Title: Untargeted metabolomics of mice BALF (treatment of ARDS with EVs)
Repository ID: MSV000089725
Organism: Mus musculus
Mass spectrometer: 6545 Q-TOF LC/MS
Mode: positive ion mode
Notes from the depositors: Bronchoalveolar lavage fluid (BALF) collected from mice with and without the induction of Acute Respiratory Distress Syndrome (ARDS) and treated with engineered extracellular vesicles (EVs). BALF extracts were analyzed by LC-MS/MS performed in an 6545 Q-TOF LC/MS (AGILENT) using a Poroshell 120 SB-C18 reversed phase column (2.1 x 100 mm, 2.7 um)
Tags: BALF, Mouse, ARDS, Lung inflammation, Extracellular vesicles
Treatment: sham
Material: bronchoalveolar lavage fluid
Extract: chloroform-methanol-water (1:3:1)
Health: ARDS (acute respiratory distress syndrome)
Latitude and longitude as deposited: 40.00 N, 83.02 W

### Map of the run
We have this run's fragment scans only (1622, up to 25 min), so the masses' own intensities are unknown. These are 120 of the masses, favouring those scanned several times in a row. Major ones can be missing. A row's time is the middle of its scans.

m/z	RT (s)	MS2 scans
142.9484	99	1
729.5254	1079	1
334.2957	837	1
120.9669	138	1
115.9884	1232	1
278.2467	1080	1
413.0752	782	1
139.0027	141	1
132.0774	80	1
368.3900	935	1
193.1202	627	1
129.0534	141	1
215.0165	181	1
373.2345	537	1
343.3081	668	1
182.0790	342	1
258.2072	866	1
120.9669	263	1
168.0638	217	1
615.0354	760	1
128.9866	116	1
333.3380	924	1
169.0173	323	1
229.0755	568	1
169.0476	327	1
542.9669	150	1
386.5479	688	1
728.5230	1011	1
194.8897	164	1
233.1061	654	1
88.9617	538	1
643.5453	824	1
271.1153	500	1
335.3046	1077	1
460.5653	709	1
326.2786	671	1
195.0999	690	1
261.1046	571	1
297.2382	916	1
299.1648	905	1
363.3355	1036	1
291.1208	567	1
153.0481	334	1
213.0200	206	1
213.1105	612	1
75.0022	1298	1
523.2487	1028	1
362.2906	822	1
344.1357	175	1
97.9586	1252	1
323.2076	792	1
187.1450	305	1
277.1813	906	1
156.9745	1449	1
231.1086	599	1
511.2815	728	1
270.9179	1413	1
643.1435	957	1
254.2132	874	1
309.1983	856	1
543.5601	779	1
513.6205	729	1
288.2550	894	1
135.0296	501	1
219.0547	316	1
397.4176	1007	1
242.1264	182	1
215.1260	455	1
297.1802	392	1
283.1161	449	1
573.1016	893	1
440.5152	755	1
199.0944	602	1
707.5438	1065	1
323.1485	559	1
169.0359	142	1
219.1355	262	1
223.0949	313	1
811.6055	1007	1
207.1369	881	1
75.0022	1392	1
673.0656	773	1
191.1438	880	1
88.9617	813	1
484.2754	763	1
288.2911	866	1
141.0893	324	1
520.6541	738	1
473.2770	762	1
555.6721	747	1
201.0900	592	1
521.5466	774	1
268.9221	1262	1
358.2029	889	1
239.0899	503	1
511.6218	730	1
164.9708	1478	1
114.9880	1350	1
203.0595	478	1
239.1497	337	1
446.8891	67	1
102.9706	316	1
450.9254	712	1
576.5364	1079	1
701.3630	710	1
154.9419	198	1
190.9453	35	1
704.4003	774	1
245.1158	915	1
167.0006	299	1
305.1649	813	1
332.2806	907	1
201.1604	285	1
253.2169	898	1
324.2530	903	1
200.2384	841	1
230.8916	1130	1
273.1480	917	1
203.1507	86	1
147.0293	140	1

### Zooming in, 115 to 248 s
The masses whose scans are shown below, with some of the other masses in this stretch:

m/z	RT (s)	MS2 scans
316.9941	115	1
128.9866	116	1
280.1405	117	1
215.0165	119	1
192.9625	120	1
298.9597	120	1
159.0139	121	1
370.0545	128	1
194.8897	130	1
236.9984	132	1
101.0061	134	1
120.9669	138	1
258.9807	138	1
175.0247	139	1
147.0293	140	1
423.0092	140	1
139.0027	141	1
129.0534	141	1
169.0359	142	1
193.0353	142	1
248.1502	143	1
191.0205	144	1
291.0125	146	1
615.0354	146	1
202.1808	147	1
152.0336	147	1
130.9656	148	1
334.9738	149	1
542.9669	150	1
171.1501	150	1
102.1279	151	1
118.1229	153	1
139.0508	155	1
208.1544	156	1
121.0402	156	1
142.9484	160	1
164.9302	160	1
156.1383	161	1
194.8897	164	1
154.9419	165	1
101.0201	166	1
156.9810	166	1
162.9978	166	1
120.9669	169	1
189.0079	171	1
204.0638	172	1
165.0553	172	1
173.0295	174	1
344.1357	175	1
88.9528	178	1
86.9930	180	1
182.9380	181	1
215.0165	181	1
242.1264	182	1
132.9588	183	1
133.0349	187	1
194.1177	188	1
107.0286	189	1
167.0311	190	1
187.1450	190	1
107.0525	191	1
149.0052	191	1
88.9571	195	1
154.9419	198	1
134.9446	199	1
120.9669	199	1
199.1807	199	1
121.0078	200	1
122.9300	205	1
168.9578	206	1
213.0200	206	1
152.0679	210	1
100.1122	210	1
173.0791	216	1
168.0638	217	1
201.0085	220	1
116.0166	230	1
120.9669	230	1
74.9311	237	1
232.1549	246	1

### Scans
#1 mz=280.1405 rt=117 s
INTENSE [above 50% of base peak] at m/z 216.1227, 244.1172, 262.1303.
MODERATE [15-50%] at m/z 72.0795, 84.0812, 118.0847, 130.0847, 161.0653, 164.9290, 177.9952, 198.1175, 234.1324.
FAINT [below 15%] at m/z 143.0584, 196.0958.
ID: C11H22NO7+; most likely C11H21NO7 as [M+H]+. No structure assigned. (p = 0.91). Class: Carboxylic acids and derivatives.
Possible structures for C11H21NO7 [M+H]+ (probability):
CC(C)C(NCC(=O)C(O)C(O)C(O)CO)C(=O)O (10%)
N-(1-Deoxy-1-fructosyl)valine, CC(C)C(NCC1(O)OC(CO)C(O)C1O)C(=O)O (8%)
N-(1-deoxy-fructopyranos-1-yl)-valine betaine, CC(C)C(NCC1(O)OCC(O)C(O)C1O)C(=O)O (8%)
none of these (74%)
Assigned peaks:
84.0812 C5H10N+ (loss of C6H12O7)
196.0958 C10H14NO3+
216.1227 C10H18NO4+ (loss of CH2O2 + H2O)
234.1324 C10H20NO5+ (loss of CH2O2)
244.1172 C11H18NO5+ (loss of 2 H2O)
262.1303 C11H20NO6+ (loss of H2O)

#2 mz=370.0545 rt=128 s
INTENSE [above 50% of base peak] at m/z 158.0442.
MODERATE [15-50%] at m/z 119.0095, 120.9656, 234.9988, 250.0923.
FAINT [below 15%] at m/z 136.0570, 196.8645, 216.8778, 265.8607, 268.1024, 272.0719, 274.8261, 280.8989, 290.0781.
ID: C10H14N5O7P, seen as [M+Na]+. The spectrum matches adenosine 5'-monophosphate, Nc1ncnc2c1ncn2C1OC(COP(=O)(O)O)C(O)C1O (MSI level 2).
Assigned peaks:
250.0923 C8H13N5NaO3+ (loss of C2HO4P)

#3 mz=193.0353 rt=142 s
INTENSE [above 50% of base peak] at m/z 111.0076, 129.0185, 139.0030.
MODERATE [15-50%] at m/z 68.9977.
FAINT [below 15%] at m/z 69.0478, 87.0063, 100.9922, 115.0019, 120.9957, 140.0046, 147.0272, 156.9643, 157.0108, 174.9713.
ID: [M+H]+, C6H8O7, O=C(O)CC(O)(CC(=O)O)C(=O)O, Citric acid [level 2].
Assigned peaks:
68.9977 C3HO2+ (loss of C3H8O5)
111.0076 C5H3O3+
115.0019 C4H3O4+ (loss of C2H6O3)
129.0185 C5H5O4+ (loss of CH2O2 + H2O)

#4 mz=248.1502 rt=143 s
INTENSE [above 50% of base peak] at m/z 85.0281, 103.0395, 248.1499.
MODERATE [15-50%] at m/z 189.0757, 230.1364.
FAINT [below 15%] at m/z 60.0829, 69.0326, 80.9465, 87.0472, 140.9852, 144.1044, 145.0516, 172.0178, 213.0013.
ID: Ion formula C11H22NO5+; adduct and structure open. (p = 1.00).
Assigned peaks:
69.0326 C4H5O+ (loss of C7H17NO4)
85.0281 C4H5O2+ (loss of C7H17NO3)
103.0395 C4H7O3+ (loss of C7H15NO2)
189.0757 C8H13O5+ (loss of C3H9N)
248.1499 precursor

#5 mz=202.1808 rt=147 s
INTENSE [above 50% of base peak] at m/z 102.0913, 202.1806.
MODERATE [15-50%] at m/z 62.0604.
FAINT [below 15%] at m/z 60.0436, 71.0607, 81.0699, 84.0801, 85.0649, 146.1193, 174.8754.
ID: Putatively 4-Hydroxy-1-(2-hydroxyethyl)-2,2,6,6-tetramethylpiperidine (C11H23NO2, [M+H]+): CC1(C)CC(O)CC(C)(C)N1CCO.
Assigned peaks:
62.0604 C2H8NO+ (loss of C9H16O)
81.0699 C6H9+
84.0801 C5H10N+ tetrahydropyridinium (piperidine type)
85.0649 C5H9O+ (loss of C6H15NO)
102.0913 C5H12NO+ (loss of C6H12O)
202.1806 precursor

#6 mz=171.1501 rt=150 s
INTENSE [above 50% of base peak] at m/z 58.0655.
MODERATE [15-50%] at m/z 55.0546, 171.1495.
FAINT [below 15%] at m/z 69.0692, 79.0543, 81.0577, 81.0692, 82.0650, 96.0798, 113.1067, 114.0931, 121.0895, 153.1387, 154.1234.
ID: C9H19N2O+; most likely C9H18N2O as [M+H]+. No structure assigned. (p = 0.97).
Possible structures for C9H18N2O [M+H]+ (probability):
CC1(C)CC(=NO)CC(C)(C)N1 (38%)
none of these (62%)
Assigned peaks:
55.0546 C4H7+ (loss of C5H12N2O)
58.0655 C3H8N+ (loss of C6H11NO)
79.0543 C6H7+
81.0692 C6H9+ (loss of C3H10N2O)
96.0798 C6H10N+ (loss of C3H9NO)
113.1067 C6H13N2+ (loss of C3H6O)
153.1387 C9H17N2+ (loss of H2O)
154.1234 C9H16NO+ (loss of NH3)
171.1495 precursor

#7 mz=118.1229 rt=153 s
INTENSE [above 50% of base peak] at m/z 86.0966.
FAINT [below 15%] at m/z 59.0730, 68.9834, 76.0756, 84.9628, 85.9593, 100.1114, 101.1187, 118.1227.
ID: Ion formula C6H16NO+; adduct and structure open. (p = 1.00).
Possible structures for C6H15NO [M+H]+ (probability):
N,N-diethylethanamine oxide, CC[N+]([O-])(CC)CC (11%)
none of these (89%)
Assigned peaks:
86.0966 C5H12N+ (loss of CH4O)
118.1227 precursor

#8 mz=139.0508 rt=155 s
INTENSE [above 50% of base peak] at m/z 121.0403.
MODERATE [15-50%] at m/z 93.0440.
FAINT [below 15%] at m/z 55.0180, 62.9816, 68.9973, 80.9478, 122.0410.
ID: C6H7N2O2+; most likely C6H6N2O2 as [M+H]+. No structure assigned. (p = 0.97).
Assigned peaks:
68.9973 C3HO2+ (loss of C3H6N2)
93.0440 C5H5N2+ (loss of CH2O2)
121.0403 C6H5N2O+ (loss of H2O)

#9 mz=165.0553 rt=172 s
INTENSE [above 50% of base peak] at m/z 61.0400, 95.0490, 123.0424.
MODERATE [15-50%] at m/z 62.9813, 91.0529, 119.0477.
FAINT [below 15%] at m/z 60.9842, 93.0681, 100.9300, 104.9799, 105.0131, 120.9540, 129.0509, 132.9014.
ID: Ion formula C9H9O3+; adduct and structure open. A better scan would help confirm this. Much of the strong signal is not assigned to this ion.

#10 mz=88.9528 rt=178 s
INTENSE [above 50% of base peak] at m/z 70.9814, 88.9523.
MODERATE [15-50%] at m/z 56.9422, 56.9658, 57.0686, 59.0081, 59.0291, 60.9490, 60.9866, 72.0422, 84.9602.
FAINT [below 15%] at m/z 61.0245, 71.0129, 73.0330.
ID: Likely inorganic or metal-containing ion. (p = 0.80)

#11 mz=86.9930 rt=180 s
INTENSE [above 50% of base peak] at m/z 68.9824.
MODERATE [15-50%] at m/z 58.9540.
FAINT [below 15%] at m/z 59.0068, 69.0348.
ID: Likely inorganic or metal-containing ion. (p = 0.80)

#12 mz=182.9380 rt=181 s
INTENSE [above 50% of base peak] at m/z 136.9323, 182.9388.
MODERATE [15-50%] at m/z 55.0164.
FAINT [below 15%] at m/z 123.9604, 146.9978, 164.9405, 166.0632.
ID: Ion formula C5H2ClNaO2P+; adduct and structure open. A better scan would help confirm this. (p = 0.91)

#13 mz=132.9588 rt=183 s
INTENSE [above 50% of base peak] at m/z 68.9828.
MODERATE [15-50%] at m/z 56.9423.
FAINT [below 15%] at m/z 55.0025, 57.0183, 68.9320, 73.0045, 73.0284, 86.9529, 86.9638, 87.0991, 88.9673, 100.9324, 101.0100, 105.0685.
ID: Likely inorganic or metal-containing ion. (p = 0.80)

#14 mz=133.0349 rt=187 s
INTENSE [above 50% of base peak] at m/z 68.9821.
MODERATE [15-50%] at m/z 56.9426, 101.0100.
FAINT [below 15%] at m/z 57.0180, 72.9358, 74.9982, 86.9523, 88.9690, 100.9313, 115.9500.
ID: Probably not a sample metabolite as such: magnesium adduct ion, MgC3H9O4+. (p = 0.74)

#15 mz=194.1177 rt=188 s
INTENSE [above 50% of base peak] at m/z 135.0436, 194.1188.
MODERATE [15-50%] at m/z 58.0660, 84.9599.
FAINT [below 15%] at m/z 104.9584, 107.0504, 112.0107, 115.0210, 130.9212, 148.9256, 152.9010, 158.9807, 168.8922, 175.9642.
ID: Ion formula C11H16NO2+; adduct and structure open. (p = 1.00).
Possible structures for C11H16NO2 [M]+ (probability):
(4-carboxyphenyl)methyl-trimethylazanium, C[N+](C)(C)Cc1ccc(C(=O)O)cc1 (52%)
(3-carboxyphenyl)methyl-trimethylazanium, C[N+](C)(C)Cc1cccc(C(=O)O)c1 (5%)
none of these (43%)
Assigned peaks:
58.0660 C3H8N+ (loss of C8H8O2)
135.0436 C8H7O2+ (loss of C3H9N)
194.1188 precursor

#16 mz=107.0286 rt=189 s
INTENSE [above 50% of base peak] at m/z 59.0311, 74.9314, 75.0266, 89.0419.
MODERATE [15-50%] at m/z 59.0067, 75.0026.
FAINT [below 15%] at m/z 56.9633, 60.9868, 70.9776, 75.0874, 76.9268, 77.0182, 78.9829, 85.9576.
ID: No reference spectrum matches. No formula scored well. Losses from the precursor: CH2O to 77.0182, CH4O to 75.0026.

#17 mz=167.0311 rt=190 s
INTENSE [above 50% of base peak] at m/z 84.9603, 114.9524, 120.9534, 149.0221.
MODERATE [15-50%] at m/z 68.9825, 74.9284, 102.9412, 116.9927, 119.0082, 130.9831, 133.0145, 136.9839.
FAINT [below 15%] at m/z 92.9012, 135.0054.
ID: Likely inorganic or metal-containing ion. (p = 0.80)

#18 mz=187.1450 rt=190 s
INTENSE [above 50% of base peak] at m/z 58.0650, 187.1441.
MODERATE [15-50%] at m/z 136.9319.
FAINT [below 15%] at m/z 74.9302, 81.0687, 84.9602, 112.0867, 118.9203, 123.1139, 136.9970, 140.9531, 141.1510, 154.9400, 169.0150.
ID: Tentative composition C9H19N2O2+. The call may need more than this one scan. (p = 0.83).
Possible structures for C9H18N2O2 [M+H]+ (probability):
2,2,6,6-tetramethyl-4-nitropiperidine, CC1(C)CC([N+](=O)[O-])CC(C)(C)N1 (47%)
(2,2,6,6-tetramethylpiperidin-4-yl) nitrite, CC1(C)CC(ON=O)CC(C)(C)N1 (3%)
none of these (50%)
Assigned peaks:
58.0650 C3H8N+ (loss of C6H11NO2)
81.0687 C6H9+ (loss of C3H10N2O2)
187.1441 precursor

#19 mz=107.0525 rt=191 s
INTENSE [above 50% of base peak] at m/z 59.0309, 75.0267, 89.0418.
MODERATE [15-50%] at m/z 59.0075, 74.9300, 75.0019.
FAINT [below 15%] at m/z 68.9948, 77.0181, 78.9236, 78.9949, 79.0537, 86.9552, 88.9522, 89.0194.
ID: Tentative composition C4H11OS+. (p = 0.51).
Possible structures for C4H10OS [M+H]+ (probability):
Methionol, CSCCCO (35%)
none of these (65%)
Assigned peaks:
75.0267 C3H7S+ (loss of CH4O)
89.0418 C4H9S+ (loss of H2O)

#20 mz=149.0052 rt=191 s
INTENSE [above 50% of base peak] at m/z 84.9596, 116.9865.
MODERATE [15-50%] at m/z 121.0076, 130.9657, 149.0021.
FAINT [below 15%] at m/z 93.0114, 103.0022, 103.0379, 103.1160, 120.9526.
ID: Likely inorganic or metal-containing ion. (p = 0.80)

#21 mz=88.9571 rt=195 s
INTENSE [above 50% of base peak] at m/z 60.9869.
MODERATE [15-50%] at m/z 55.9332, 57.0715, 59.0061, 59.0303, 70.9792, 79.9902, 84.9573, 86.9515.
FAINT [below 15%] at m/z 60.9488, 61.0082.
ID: Likely inorganic or metal-containing ion. (p = 0.80)

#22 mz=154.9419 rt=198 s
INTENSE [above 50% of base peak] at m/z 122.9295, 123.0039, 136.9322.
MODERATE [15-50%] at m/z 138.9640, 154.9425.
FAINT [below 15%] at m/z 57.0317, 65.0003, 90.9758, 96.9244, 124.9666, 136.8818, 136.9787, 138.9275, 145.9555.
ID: Likely inorganic or metal-containing ion. A better scan would help confirm this. (p = 0.78)

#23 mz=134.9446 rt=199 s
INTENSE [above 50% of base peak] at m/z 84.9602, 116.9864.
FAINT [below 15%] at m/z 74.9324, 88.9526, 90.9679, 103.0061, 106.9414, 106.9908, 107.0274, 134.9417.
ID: Likely inorganic or metal-containing ion. (p = 0.80)

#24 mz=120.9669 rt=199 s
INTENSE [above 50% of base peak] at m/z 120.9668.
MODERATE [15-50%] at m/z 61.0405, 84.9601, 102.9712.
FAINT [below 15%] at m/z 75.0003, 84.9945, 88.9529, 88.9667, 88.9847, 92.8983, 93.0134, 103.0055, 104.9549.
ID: Likely inorganic or metal-containing ion. (p = 0.80)

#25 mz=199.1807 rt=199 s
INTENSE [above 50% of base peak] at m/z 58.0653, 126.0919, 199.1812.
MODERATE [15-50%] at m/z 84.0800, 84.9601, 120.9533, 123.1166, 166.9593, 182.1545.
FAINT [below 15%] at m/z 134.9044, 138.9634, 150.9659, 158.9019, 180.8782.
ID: [M+H]+ of C11H22N2O; best candidate, uncertain: N-(2,2,6,6-tetramethylpiperidin-4-yl)acetamide, CC(=O)NC1CC(C)(C)NC(C)(C)C1. (p = 0.54).
Possible structures for C11H22N2O [M+H]+ (probability):
N-(2,2,6,6-tetramethylpiperidin-4-yl)acetamide, CC(=O)NC1CC(C)(C)NC(C)(C)C1 (54%)
none of these (46%)
Assigned peaks:
58.0653 C3H8N+ (loss of C8H15NO)
84.0800 C5H10N+ (loss of C6H13NO)
123.1166 C9H15+ (loss of C2H8N2O)
126.0919 C7H12NO+ (loss of C4H11N)
182.1545 C11H20NO+ (loss of NH3)
199.1812 precursor

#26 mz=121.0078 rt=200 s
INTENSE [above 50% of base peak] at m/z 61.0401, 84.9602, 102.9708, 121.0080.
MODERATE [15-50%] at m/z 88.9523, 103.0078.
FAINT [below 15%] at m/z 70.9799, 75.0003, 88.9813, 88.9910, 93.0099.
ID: Likely inorganic or metal-containing ion. (p = 0.80)

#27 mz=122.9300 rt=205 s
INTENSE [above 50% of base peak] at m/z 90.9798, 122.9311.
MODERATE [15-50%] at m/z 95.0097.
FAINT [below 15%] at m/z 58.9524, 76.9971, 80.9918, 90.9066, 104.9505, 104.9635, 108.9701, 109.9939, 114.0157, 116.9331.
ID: Likely inorganic or metal-containing ion. (p = 0.80)

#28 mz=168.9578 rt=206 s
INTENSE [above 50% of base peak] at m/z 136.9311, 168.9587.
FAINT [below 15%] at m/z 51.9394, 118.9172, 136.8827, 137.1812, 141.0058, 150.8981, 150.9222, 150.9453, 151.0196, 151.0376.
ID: Likely inorganic or metal-containing ion. A better scan would help confirm this. (p = 0.78)

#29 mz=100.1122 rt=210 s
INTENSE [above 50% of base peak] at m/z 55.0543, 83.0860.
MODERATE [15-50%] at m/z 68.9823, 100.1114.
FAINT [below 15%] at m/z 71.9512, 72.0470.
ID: Ion formula C6H14N+; adduct and structure open. (p = 1.00).
Assigned peaks:
55.0543 C4H7+ (loss of C2H7N)
83.0860 C6H11+ (loss of NH3)
100.1114 precursor

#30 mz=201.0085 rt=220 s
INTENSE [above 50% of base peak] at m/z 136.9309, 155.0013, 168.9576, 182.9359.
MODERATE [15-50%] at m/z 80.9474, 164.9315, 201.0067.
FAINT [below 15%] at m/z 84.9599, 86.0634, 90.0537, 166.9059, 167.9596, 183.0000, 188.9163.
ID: Likely inorganic or metal-containing ion. (p = 0.80)

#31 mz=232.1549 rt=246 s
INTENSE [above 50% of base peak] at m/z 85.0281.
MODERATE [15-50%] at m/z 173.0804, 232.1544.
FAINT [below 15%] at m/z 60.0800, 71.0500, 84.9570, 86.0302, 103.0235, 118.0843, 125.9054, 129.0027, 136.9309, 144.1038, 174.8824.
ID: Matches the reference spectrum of CAR 4:0: C11H22NO4, ion [M]+.
Assigned peaks:
60.0800 C3H10N+ (loss of C8H12O4)
71.0500 C4H7O+ (loss of C7H15NO3)
85.0281 C4H5O2+ (loss of C7H17NO2)
173.0804 C8H13O4+ (loss of C3H9N)
232.1544 precursor

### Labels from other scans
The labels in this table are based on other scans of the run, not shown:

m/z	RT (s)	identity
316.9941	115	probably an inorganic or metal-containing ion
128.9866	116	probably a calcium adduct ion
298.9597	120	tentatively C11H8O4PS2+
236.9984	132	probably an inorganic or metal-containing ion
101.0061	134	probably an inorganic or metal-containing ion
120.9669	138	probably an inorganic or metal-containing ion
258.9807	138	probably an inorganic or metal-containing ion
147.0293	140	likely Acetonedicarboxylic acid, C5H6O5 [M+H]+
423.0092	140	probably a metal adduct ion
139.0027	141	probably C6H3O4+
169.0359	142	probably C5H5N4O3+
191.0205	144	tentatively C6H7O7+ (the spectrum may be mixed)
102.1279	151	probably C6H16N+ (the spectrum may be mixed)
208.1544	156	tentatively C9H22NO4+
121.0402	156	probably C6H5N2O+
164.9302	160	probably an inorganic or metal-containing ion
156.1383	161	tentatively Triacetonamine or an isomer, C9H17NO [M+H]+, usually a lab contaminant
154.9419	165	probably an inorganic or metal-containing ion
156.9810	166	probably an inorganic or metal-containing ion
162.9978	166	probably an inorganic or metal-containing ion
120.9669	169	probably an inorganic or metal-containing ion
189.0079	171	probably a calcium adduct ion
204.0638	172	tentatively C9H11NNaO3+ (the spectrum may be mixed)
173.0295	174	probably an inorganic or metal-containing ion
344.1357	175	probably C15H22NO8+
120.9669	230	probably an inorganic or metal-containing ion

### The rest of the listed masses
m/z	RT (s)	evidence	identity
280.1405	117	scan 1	probably C11H21NO7 [M+H]+
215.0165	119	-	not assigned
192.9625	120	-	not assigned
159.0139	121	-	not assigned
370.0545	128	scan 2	putatively adenosine 5'-monophosphate, C10H14N5O7P [M+Na]+
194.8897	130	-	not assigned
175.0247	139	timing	probably [M+H-H2O]+ of the molecule that gives 193.0353 (putatively Citric acid)
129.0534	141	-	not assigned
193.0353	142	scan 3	putatively Citric acid, C6H8O7 [M+H]+
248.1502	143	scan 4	C11H22NO5+
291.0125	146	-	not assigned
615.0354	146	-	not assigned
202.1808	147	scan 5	putatively 4-Hydroxy-1-(2-hydroxyethyl)-2,2,6,6-tetramethylpiperidine, C11H23NO2 [M+H]+, usually a lab contaminant
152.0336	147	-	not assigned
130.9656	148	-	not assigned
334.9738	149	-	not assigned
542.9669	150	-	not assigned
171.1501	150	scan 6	probably C9H18N2O [M+H]+
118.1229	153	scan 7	C6H16NO+
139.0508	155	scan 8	probably C6H6N2O2 [M+H]+
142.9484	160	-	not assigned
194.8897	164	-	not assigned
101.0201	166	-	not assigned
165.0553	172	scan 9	probably C9H9O3+ (the spectrum may be mixed)
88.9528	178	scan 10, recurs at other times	probably an inorganic or metal-containing ion (perhaps background, or a peak's tail)
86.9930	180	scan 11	probably an inorganic or metal-containing ion
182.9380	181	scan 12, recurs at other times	probably C5H2ClNaO2P+ (perhaps background, or a peak's tail)
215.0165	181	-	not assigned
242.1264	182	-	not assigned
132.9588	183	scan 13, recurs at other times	probably an inorganic or metal-containing ion (perhaps background, or a peak's tail)
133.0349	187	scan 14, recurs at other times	probably a magnesium adduct ion (perhaps background, or a peak's tail)
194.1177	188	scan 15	C11H16NO2+
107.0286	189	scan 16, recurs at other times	not assigned (perhaps background, or a peak's tail)
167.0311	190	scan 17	probably an inorganic or metal-containing ion
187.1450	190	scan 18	tentatively C9H19N2O2+
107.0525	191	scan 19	tentatively C4H11OS+
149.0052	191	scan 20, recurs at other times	probably an inorganic or metal-containing ion (perhaps background, or a peak's tail)
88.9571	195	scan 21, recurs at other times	probably an inorganic or metal-containing ion (perhaps background, or a peak's tail)
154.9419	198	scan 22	probably an inorganic or metal-containing ion
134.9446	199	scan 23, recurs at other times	probably an inorganic or metal-containing ion (perhaps background, or a peak's tail)
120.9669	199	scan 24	probably an inorganic or metal-containing ion
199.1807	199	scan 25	tentatively N-(2,2,6,6-tetramethylpiperidin-4-yl)acetamide, C11H22N2O [M+H]+, usually a lab contaminant
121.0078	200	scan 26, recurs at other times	probably an inorganic or metal-containing ion (perhaps background, or a peak's tail)
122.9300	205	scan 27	probably an inorganic or metal-containing ion
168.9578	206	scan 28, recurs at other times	probably an inorganic or metal-containing ion (perhaps background, or a peak's tail)
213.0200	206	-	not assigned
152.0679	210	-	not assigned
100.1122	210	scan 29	C6H14N+
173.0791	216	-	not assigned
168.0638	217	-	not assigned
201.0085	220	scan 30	probably an inorganic or metal-containing ion
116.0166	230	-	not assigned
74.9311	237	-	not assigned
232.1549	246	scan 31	putatively CAR 4:0, C11H22NO4 [M]+

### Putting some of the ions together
- At 142 s, 2 masses probably come from one molecule, putatively Citric acid (C6H8O7): 193.0353 [M+H]+ and 175.0247 [M+H-H2O]+.